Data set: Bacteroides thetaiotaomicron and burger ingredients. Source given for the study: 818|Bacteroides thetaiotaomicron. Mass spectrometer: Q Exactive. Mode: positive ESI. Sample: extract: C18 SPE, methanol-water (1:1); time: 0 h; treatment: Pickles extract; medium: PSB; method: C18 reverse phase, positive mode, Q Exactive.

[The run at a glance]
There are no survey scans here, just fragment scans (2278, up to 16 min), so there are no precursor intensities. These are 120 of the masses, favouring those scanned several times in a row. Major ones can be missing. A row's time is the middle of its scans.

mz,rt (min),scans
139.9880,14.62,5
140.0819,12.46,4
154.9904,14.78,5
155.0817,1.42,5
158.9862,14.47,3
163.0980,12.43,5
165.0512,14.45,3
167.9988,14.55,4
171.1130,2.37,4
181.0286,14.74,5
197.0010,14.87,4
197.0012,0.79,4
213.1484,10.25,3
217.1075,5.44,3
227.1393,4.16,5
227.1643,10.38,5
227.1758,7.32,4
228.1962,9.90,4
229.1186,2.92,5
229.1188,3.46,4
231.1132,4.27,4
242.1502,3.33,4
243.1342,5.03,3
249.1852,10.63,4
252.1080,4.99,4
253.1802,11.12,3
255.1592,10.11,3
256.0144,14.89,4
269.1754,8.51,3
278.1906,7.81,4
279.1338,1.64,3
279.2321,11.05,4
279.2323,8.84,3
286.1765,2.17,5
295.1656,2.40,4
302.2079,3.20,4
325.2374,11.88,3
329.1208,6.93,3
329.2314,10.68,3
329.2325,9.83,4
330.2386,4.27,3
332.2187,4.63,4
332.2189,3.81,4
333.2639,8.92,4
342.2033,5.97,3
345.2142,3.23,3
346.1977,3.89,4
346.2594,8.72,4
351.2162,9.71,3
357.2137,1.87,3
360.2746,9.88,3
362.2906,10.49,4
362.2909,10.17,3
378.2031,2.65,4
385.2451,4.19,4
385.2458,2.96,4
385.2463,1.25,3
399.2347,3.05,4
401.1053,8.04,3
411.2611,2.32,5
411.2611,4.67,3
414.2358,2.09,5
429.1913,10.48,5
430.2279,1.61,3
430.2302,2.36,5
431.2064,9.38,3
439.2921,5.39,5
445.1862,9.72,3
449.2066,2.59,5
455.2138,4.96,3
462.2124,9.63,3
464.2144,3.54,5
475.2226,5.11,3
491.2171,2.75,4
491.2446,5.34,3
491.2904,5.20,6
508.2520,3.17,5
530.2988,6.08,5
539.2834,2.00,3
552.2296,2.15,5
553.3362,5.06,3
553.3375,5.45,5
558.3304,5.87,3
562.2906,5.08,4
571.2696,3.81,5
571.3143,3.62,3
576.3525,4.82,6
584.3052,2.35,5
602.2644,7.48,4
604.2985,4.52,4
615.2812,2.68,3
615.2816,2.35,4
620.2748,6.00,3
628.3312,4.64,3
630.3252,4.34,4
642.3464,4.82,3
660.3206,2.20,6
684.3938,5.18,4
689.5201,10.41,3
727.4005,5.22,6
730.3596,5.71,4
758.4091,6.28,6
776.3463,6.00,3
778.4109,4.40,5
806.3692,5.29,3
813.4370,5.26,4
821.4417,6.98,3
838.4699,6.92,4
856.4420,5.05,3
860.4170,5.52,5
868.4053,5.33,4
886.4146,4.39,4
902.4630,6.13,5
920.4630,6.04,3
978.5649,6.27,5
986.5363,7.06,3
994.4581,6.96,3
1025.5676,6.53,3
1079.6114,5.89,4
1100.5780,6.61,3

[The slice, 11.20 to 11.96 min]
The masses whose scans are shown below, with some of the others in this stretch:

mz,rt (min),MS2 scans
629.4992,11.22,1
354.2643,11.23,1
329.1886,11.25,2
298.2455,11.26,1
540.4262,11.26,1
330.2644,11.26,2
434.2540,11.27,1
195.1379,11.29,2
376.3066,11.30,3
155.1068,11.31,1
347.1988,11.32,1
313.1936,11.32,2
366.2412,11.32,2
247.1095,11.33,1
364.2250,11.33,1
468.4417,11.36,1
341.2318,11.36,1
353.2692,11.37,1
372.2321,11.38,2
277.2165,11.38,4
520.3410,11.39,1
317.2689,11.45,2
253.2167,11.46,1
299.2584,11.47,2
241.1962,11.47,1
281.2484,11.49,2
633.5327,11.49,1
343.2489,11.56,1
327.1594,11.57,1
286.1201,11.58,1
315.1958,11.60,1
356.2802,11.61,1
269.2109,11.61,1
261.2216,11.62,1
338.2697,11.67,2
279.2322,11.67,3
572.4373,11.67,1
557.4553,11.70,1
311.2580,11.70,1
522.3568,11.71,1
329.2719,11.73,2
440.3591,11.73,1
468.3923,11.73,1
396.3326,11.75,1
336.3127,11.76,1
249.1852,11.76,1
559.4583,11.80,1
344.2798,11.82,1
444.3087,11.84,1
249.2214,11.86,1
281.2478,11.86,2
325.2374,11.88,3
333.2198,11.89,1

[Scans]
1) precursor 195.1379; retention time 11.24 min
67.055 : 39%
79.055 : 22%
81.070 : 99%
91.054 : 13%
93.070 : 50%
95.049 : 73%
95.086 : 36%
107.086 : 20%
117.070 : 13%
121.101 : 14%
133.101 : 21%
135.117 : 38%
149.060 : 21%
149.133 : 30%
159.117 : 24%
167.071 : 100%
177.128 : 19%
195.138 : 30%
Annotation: Ion formula C12H19O2+; adduct and structure open. (p = 1.00).
Peak formulas, by exact mass:
- m/z 195.138 precursor
- m/z 177.128 C12H17O+
- m/z 159.117 C12H15+
- m/z 149.133 C11H17+
- m/z 135.117 C10H15+
- m/z 133.101 C10H13+
- m/z 121.101 C9H13+
- m/z 117.070 C9H9+
- m/z 107.086 C8H11+
- m/z 95.086 C7H11+
- m/z 95.049 C6H7O+
- m/z 93.070 C7H9+
- m/z 91.054 C7H7+
- m/z 81.070 C6H9+
- m/z 79.055 C6H7+
- m/z 67.055 C5H7+

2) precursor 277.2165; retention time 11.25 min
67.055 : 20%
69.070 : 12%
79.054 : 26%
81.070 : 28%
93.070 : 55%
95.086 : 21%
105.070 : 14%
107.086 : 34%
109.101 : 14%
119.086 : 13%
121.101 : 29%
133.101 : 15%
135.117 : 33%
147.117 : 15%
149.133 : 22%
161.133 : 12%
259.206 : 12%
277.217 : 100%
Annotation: Ion formula C18H29O2+; adduct and structure open. (p = 1.00).
Peak formulas, by exact mass:
- m/z 277.217 precursor
- m/z 259.206 C18H27O+
- m/z 161.133 C12H17+
- m/z 149.133 C11H17+
- m/z 147.117 C11H15+
- m/z 135.117 C10H15+
- m/z 133.101 C10H13+
- m/z 121.101 C9H13+
- m/z 119.086 C9H11+
- m/z 109.101 C8H13+
- m/z 107.086 C8H11+
- m/z 105.070 C8H9+
- m/z 95.086 C7H11+
- m/z 93.070 C7H9+
- m/z 81.070 C6H9+
- m/z 79.054 C6H7+
- m/z 69.070 C5H9+
- m/z 67.055 C5H7+

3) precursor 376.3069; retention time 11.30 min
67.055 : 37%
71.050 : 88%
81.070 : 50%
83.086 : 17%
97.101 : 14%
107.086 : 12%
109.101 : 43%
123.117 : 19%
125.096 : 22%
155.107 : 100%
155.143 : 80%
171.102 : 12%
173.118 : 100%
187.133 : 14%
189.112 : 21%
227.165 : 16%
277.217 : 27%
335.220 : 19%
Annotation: Ion C20H42NO5+, likely [M+NH4]+ of C20H38O5; structure open. (p = 0.85). Likely class: Fatty Acyls.
Peak formulas, by exact mass:
- m/z 277.217 C18H29O2+
- m/z 189.112 C9H17O4+
- m/z 187.133 C10H19O3+
- m/z 173.118 C9H17O3+
- m/z 171.102 C9H15O3+
- m/z 155.143 C10H19O+
- m/z 155.107 C9H15O2+
- m/z 125.096 C8H13O+
- m/z 123.117 C9H15+
- m/z 109.101 C8H13+
- m/z 107.086 C8H11+
- m/z 97.101 C7H13+
- m/z 83.086 C6H11+
- m/z 81.070 C6H9+
- m/z 71.050 C4H7O+
- m/z 67.055 C5H7+

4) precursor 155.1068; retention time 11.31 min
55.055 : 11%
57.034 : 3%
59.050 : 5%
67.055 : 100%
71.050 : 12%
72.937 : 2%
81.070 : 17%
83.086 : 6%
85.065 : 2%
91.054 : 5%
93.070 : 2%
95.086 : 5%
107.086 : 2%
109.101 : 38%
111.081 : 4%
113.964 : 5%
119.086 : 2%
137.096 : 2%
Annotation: Ion formula C9H15O2+; adduct and structure open. (p = 1.00).
Peak formulas, by exact mass:
- m/z 109.101 C8H13+
- m/z 95.086 C7H11+
- m/z 91.054 C7H7+
- m/z 83.086 C6H11+
- m/z 81.070 C6H9+
- m/z 71.050 C4H7O+
- m/z 67.055 C5H7+
- m/z 59.050 C3H7O+
- m/z 55.055 C4H7+

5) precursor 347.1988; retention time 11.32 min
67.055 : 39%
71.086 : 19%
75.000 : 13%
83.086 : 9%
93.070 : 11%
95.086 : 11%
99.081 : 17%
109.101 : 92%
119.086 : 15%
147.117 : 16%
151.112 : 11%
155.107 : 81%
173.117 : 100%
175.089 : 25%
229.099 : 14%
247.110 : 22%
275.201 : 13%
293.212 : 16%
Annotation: Ion formula probably C18H32ClO4+. Another ion of the same compound would help confirm this. (p = 0.72).
Peak formulas, by exact mass:
- m/z 293.212 C18H29O3+
- m/z 275.201 C18H27O2+
- m/z 247.110 C12H20ClO3+
- m/z 229.099 C12H18ClO2+
- m/z 175.089 C9H16ClO+
- m/z 173.117 C9H17O3+
- m/z 155.107 C9H15O2+
- m/z 151.112 C10H15O+
- m/z 147.117 C11H15+
- m/z 119.086 C9H11+
- m/z 109.101 C8H13+
- m/z 99.081 C6H11O+
- m/z 95.086 C7H11+
- m/z 93.070 C7H9+
- m/z 83.086 C6H11+
- m/z 75.000 C3H4Cl+
- m/z 71.086 C5H11+
- m/z 67.055 C5H7+

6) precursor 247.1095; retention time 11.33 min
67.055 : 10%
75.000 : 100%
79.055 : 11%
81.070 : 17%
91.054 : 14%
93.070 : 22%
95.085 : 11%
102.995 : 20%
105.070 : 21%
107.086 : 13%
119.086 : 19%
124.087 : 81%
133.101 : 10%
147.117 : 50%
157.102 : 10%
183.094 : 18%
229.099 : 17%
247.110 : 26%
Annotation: Ion formula probably C12H20ClO3+. (p = 0.54).
Peak formulas, by exact mass:
- m/z 247.110 precursor
- m/z 229.099 C12H18ClO2+
- m/z 183.094 C11H16Cl+
- m/z 157.102 C12H13+
- m/z 147.117 C11H15+
- m/z 133.101 C10H13+
- m/z 119.086 C9H11+
- m/z 107.086 C8H11+
- m/z 105.070 C8H9+
- m/z 102.995 C4H4ClO+
- m/z 95.085 C7H11+
- m/z 93.070 C7H9+
- m/z 91.054 C7H7+
- m/z 81.070 C6H9+
- m/z 79.055 C6H7+
- m/z 75.000 C3H4Cl+
- m/z 67.055 C5H7+

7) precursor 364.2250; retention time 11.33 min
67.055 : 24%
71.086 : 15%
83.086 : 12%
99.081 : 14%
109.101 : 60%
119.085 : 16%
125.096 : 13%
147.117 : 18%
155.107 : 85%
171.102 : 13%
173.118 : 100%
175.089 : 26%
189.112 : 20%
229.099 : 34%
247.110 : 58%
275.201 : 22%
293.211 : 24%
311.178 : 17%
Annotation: Ion formula probably C18H35ClNO4+. (p = 0.74).
Peak formulas, by exact mass:
- m/z 311.178 C18H28ClO2+
- m/z 247.110 C12H20ClO3+
- m/z 189.112 C9H17O4+
- m/z 175.089 C9H16ClO+
- m/z 173.118 C9H17O3+
- m/z 171.102 C9H15O3+
- m/z 155.107 C9H15O2+
- m/z 147.117 C11H15+
- m/z 125.096 C8H13O+
- m/z 119.085 C9H11+
- m/z 109.101 C8H13+
- m/z 99.081 C6H11O+
- m/z 83.086 C6H11+
- m/z 71.086 C5H11+
- m/z 67.055 C5H7+

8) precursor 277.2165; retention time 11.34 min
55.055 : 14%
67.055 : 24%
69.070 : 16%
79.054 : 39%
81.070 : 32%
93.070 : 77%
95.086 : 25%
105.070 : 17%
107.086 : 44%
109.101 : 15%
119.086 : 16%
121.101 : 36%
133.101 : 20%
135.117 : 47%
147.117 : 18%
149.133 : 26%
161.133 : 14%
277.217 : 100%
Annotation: Ion formula C18H29O2+; adduct and structure open. (p = 1.00).
Peak formulas, by exact mass:
- m/z 277.217 precursor
- m/z 161.133 C12H17+
- m/z 149.133 C11H17+
- m/z 147.117 C11H15+
- m/z 135.117 C10H15+
- m/z 133.101 C10H13+
- m/z 121.101 C9H13+
- m/z 119.086 C9H11+
- m/z 109.101 C8H13+
- m/z 107.086 C8H11+
- m/z 105.070 C8H9+
- m/z 95.086 C7H11+
- m/z 93.070 C7H9+
- m/z 81.070 C6H9+
- m/z 79.054 C6H7+
- m/z 69.070 C5H9+
- m/z 67.055 C5H7+
- m/z 55.055 C4H7+

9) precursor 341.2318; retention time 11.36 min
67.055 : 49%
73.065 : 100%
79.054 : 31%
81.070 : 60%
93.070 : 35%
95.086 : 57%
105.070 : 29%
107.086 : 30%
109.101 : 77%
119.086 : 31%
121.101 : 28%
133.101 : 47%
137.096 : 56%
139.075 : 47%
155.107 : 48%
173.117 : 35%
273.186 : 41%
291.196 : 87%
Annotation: Ion formula probably C19H33O5+. Another ion of the same compound would help confirm this. (p = 0.56).
Peak formulas, by exact mass:
- m/z 291.196 C18H27O3+
- m/z 273.186 C18H25O2+
- m/z 173.117 C9H17O3+
- m/z 155.107 C9H15O2+
- m/z 139.075 C8H11O2+
- m/z 137.096 C9H13O+
- m/z 133.101 C10H13+
- m/z 121.101 C9H13+
- m/z 119.086 C9H11+
- m/z 109.101 C8H13+
- m/z 107.086 C8H11+
- m/z 105.070 C8H9+
- m/z 95.086 C7H11+
- m/z 93.070 C7H9+
- m/z 81.070 C6H9+
- m/z 79.054 C6H7+
- m/z 73.065 C4H9O+
- m/z 67.055 C5H7+

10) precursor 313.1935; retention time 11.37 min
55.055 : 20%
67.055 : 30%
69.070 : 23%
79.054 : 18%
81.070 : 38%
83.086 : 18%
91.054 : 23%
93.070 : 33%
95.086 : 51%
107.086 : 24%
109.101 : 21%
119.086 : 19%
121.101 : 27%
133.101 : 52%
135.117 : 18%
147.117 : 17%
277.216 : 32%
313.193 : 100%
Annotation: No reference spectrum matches. Ranked ion formulas (unconfirmed): C17H30O3P+ 0.11. Neutral losses: HCl to 277.216. By mass alone: 147.117 C11H15+, 135.117 C10H15+, 133.101 C10H13+, 121.101 C9H13+, 119.086 C9H11+, 109.101 C8H13+, 107.086 C8H11+, 95.086 C7H11+, 93.070 C7H9+, 91.054 C7H7+, 83.086 C6H11+, 81.070 C6H9+, 79.054 C6H7+, 69.070 C5H9+, 67.055 C5H7+, 55.055 C4H7+. Possible markers: 91.054 (benzyl or tropylium).

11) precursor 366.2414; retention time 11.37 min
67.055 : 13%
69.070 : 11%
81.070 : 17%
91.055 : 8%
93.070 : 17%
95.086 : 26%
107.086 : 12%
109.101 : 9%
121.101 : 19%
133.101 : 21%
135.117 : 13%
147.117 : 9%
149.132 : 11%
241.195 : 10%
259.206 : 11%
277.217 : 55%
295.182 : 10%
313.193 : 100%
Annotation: Ion formula probably C18H37ClNO4+. (p = 0.74).
Peak formulas, by exact mass:
- m/z 313.193 C18H30ClO2+
- m/z 295.182 C18H28ClO+
- m/z 149.132 C11H17+
- m/z 147.117 C11H15+
- m/z 135.117 C10H15+
- m/z 133.101 C10H13+
- m/z 121.101 C9H13+
- m/z 109.101 C8H13+
- m/z 107.086 C8H11+
- m/z 95.086 C7H11+
- m/z 93.070 C7H9+
- m/z 91.055 C7H7+
- m/z 81.070 C6H9+
- m/z 69.070 C5H9+
- m/z 67.055 C5H7+

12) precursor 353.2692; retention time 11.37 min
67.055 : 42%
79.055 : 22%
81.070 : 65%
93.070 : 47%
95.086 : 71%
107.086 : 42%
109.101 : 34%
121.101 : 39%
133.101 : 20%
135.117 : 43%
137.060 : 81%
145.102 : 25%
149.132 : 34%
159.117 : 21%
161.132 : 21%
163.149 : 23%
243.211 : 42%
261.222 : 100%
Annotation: Tentatively the lipid MG 18:3 (C21H36O4, [M+H]+). (p = 0.57).
Peak formulas, by exact mass:
- m/z 261.222 C18H29O+
- m/z 243.211 C18H27+
- m/z 163.149 C12H19+
- m/z 161.132 C12H17+
- m/z 159.117 C12H15+
- m/z 149.132 C11H17+
- m/z 145.102 C11H13+
- m/z 137.060 C8H9O2+
- m/z 135.117 C10H15+
- m/z 133.101 C10H13+
- m/z 121.101 C9H13+
- m/z 109.101 C8H13+
- m/z 107.086 C8H11+
- m/z 95.086 C7H11+
- m/z 93.070 C7H9+
- m/z 81.070 C6H9+
- m/z 79.055 C6H7+
- m/z 67.055 C5H7+

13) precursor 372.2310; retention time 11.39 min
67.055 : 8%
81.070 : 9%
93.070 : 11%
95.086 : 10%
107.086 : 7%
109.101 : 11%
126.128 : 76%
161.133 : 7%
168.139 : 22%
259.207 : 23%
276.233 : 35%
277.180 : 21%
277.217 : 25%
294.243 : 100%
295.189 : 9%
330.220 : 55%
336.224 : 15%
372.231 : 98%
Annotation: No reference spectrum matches. Formula: undetermined. Neutral losses: C2H2O to 330.220. By mass alone: 168.139 C10H18NO+, 161.133 C12H17+, 126.128 C8H16N+, 109.101 C8H13+, 107.086 C8H11+, 95.086 C7H11+, 93.070 C7H9+, 81.070 C6H9+, 67.055 C5H7+.

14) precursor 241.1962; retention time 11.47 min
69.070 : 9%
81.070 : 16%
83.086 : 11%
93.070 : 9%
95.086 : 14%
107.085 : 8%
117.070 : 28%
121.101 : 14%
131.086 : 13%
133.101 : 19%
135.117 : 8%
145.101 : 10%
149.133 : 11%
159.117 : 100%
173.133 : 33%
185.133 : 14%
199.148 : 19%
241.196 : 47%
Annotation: Ion formula probably C18H25+. (p = 0.85).
Peak formulas, by exact mass:
- m/z 241.196 precursor
- m/z 199.148 C15H19+
- m/z 185.133 C14H17+
- m/z 173.133 C13H17+
- m/z 159.117 C12H15+
- m/z 149.133 C11H17+
- m/z 145.101 C11H13+
- m/z 135.117 C10H15+
- m/z 133.101 C10H13+
- m/z 131.086 C10H11+
- m/z 121.101 C9H13+
- m/z 117.070 C9H9+
- m/z 107.085 C8H11+
- m/z 95.086 C7H11+
- m/z 93.070 C7H9+
- m/z 83.086 C6H11+
- m/z 81.070 C6H9+
- m/z 69.070 C5H9+

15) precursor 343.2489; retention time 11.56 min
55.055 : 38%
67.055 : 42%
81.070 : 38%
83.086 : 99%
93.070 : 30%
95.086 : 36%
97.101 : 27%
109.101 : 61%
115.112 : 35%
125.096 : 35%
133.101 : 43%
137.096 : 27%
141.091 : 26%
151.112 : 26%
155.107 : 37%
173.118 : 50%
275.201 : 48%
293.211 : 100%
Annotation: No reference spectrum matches. Formula: undetermined. By mass alone: 173.118 C9H17O3+, 155.107 C9H15O2+, 151.112 C10H15O+, 141.091 C8H13O2+, 137.096 C9H13O+, 133.101 C10H13+, 125.096 C8H13O+, 115.112 C7H15O+, 109.101 C8H13+, 97.101 C7H13+, 95.086 C7H11+, 93.070 C7H9+, 83.086 C6H11+, 81.070 C6H9+, 67.055 C5H7+, 55.055 C4H7+.

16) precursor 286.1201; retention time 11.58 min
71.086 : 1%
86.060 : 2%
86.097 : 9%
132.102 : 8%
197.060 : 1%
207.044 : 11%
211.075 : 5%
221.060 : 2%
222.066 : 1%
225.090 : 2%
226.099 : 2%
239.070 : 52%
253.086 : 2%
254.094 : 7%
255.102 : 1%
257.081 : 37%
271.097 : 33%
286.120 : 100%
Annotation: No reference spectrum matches. Ranked ion formulas (unconfirmed): C13H21NO4P+ 0.45. Neutral losses: CH4O to 254.094. By mass alone: 132.102 C6H14NO2+, 86.097 C5H12N+. Possible markers: 86.097 (leucine or isoleucine immonium).

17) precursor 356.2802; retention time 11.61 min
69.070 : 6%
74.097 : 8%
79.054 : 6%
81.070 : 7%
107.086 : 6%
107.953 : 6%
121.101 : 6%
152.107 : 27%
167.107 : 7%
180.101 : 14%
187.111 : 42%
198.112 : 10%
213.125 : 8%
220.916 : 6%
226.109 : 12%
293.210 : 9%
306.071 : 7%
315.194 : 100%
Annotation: Ion formula C20H38NO4+; adduct and structure open. This scan alone may not settle the call. Some main peaks are unassigned, so the spectrum may be mixed.

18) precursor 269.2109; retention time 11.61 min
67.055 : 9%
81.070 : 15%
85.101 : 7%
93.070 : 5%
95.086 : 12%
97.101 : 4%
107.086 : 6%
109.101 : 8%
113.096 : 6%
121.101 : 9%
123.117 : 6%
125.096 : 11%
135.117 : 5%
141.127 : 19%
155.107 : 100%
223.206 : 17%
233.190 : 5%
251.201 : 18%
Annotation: Tentatively the lipid FA 16:2;O (C16H28O3, [M+H]+). (p = 0.55).
Peak formulas, by exact mass:
- m/z 251.201 C16H27O2+
- m/z 233.190 C16H25O+
- m/z 223.206 C15H27O+
- m/z 155.107 C9H15O2+
- m/z 141.127 C9H17O+
- m/z 135.117 C10H15+
- m/z 125.096 C8H13O+
- m/z 123.117 C9H15+
- m/z 121.101 C9H13+
- m/z 113.096 C7H13O+
- m/z 109.101 C8H13+
- m/z 107.086 C8H11+
- m/z 97.101 C7H13+
- m/z 95.086 C7H11+
- m/z 93.070 C7H9+
- m/z 85.101 C6H13+
- m/z 81.070 C6H9+
- m/z 67.055 C5H7+

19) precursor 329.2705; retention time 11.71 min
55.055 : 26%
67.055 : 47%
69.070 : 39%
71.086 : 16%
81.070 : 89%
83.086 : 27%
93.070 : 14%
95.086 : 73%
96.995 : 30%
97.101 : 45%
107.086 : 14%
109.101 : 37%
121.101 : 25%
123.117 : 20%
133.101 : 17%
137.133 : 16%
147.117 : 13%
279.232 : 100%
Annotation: Ion C19H37O4+, likely [M+H]+ of C19H36O4; structure open. (p = 0.85).
Peak formulas, by exact mass:
- m/z 279.232 C18H31O2+
- m/z 147.117 C11H15+
- m/z 137.133 C10H17+
- m/z 133.101 C10H13+
- m/z 123.117 C9H15+
- m/z 121.101 C9H13+
- m/z 109.101 C8H13+
- m/z 107.086 C8H11+
- m/z 97.101 C7H13+
- m/z 95.086 C7H11+
- m/z 93.070 C7H9+
- m/z 83.086 C6H11+
- m/z 81.070 C6H9+
- m/z 71.086 C5H11+
- m/z 69.070 C5H9+
- m/z 67.055 C5H7+
- m/z 55.055 C4H7+

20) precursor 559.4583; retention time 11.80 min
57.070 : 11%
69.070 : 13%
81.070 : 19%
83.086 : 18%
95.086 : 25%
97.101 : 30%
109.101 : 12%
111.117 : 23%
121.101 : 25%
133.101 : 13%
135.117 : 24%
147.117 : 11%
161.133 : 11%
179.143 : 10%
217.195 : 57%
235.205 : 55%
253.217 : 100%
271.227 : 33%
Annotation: Ion formula probably C32H63O7+. (p = 0.53).
Peak formulas, by exact mass:
- m/z 271.227 C16H31O3+
- m/z 253.217 C16H29O2+
- m/z 235.205 C16H27O+
- m/z 217.195 C16H25+
- m/z 179.143 C12H19O+
- m/z 161.133 C12H17+
- m/z 147.117 C11H15+
- m/z 135.117 C10H15+
- m/z 133.101 C10H13+
- m/z 121.101 C9H13+
- m/z 111.117 C8H15+
- m/z 109.101 C8H13+
- m/z 97.101 C7H13+
- m/z 95.086 C7H11+
- m/z 83.086 C6H11+
- m/z 81.070 C6H9+
- m/z 69.070 C5H9+
- m/z 57.070 C4H9+
Structure candidates for C32H62O7 [M+H]+, most likely first:
- O=C(O)CCCCCCCCC(O)CCCCCCOC(=O)CCCCCCCCC(O)CCCCCCO, p=7%
- O=C(O)CCCCCCCCC(CCCCCCO)OC(=O)CCCCCCCCC(O)CCCCCCO, p=6%
- something else, p=87%

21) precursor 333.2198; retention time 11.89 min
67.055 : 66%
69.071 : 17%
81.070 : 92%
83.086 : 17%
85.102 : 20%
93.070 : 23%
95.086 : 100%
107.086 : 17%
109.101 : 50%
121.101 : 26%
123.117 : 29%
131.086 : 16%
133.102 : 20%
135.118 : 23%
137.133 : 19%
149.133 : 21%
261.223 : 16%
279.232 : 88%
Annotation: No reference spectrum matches. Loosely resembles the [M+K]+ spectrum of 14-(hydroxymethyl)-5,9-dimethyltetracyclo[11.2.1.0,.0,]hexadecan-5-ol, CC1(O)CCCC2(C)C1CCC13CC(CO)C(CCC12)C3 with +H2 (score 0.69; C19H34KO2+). Formula: undetermined. By mass alone: 137.133 C10H17+, 133.102 C10H13+, 131.086 C10H11+, 123.117 C9H15+, 121.101 C9H13+, 109.101 C8H13+, 107.086 C8H11+, 95.086 C7H11+, 93.070 C7H9+, 85.102 C6H13+, 83.086 C6H11+, 81.070 C6H9+, 67.055 C5H7+.

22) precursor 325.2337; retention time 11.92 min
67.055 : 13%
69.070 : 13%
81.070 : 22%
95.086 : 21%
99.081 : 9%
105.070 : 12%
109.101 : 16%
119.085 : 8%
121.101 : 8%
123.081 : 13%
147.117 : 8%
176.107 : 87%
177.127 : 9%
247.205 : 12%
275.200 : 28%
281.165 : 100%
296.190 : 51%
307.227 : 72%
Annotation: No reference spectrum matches. Formula: undetermined. By mass alone: 123.081 C8H11O+, 121.101 C9H13+, 119.085 C9H11+, 109.101 C8H13+, 105.070 C8H9+, 99.081 C6H11O+, 95.086 C7H11+, 81.070 C6H9+, 69.070 C5H9+, 67.055 C5H7+.

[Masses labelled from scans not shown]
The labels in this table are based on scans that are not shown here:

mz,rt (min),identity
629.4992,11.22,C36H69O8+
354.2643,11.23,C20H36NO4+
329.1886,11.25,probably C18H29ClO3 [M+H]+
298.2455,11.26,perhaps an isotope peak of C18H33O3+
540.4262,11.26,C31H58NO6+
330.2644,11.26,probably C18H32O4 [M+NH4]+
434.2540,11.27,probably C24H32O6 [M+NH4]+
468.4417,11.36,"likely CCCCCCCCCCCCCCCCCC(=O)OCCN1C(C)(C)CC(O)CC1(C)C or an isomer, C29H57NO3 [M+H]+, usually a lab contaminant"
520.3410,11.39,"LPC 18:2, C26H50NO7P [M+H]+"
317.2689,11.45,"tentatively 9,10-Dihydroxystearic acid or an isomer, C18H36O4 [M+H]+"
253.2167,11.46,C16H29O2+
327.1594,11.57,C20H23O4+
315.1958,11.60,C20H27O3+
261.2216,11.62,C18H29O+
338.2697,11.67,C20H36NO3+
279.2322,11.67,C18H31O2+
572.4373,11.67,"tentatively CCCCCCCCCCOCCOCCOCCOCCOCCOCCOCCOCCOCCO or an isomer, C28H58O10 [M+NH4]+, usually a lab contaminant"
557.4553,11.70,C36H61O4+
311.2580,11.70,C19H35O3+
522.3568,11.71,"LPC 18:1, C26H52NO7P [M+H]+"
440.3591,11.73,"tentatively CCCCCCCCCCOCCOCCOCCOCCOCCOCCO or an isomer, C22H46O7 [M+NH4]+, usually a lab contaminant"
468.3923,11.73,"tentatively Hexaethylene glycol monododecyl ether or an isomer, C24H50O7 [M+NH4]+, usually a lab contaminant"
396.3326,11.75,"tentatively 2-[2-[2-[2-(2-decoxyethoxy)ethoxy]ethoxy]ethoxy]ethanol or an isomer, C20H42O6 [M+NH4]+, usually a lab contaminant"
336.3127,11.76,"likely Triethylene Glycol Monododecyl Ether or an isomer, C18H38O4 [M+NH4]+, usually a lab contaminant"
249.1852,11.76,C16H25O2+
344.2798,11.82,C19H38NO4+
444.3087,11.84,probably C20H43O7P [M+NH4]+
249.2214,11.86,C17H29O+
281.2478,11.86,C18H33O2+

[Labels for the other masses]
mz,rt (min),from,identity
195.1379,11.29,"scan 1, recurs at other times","C12H19O2+ (perhaps background, or a peak's tail)"
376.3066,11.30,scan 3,probably C20H38O5 [M+NH4]+
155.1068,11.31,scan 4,C9H15O2+
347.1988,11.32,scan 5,tentatively C18H32ClO4+
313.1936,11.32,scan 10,unknown
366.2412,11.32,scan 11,tentatively C18H37ClNO4+
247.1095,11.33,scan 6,tentatively C12H20ClO3+
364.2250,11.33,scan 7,tentatively C18H35ClNO4+
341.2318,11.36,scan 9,tentatively C19H33O5+
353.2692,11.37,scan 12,"tentatively MG 18:3, C21H36O4 [M+H]+"
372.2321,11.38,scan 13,unknown
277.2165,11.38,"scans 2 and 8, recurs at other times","C18H29O2+ (perhaps background, or a peak's tail)"
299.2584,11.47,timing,"probably [M+H-H2O]+ of the molecule that gives 317.2689 (tentatively 9,10-Dihydroxystearic acid or an isomer)"
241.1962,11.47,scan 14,tentatively C18H25+
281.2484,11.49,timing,"probably [M+H-2H2O]+ of the molecule that gives 317.2689 (tentatively 9,10-Dihydroxystearic acid or an isomer)"
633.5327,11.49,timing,"probably [2M+H]+ of the molecule that gives 317.2689 (tentatively 9,10-Dihydroxystearic acid or an isomer)"
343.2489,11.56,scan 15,unknown
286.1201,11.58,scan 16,unknown
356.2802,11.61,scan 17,probably C20H38NO4+ (the spectrum may be mixed)
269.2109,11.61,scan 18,"tentatively FA 16:2;O, C16H28O3 [M+H]+"
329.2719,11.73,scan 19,probably C19H36O4 [M+H]+
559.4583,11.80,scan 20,tentatively C32H63O7+
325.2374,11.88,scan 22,unknown
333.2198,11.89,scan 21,unknown

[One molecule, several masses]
- At 11.45 min, 4 masses probably come from one molecule, tentatively 9,10-Dihydroxystearic acid or an isomer (C18H36O4): 317.2689 [M+H]+, 299.2584 [M+H-H2O]+, 281.2484 [M+H-2H2O]+ and 633.5327 [2M+H]+.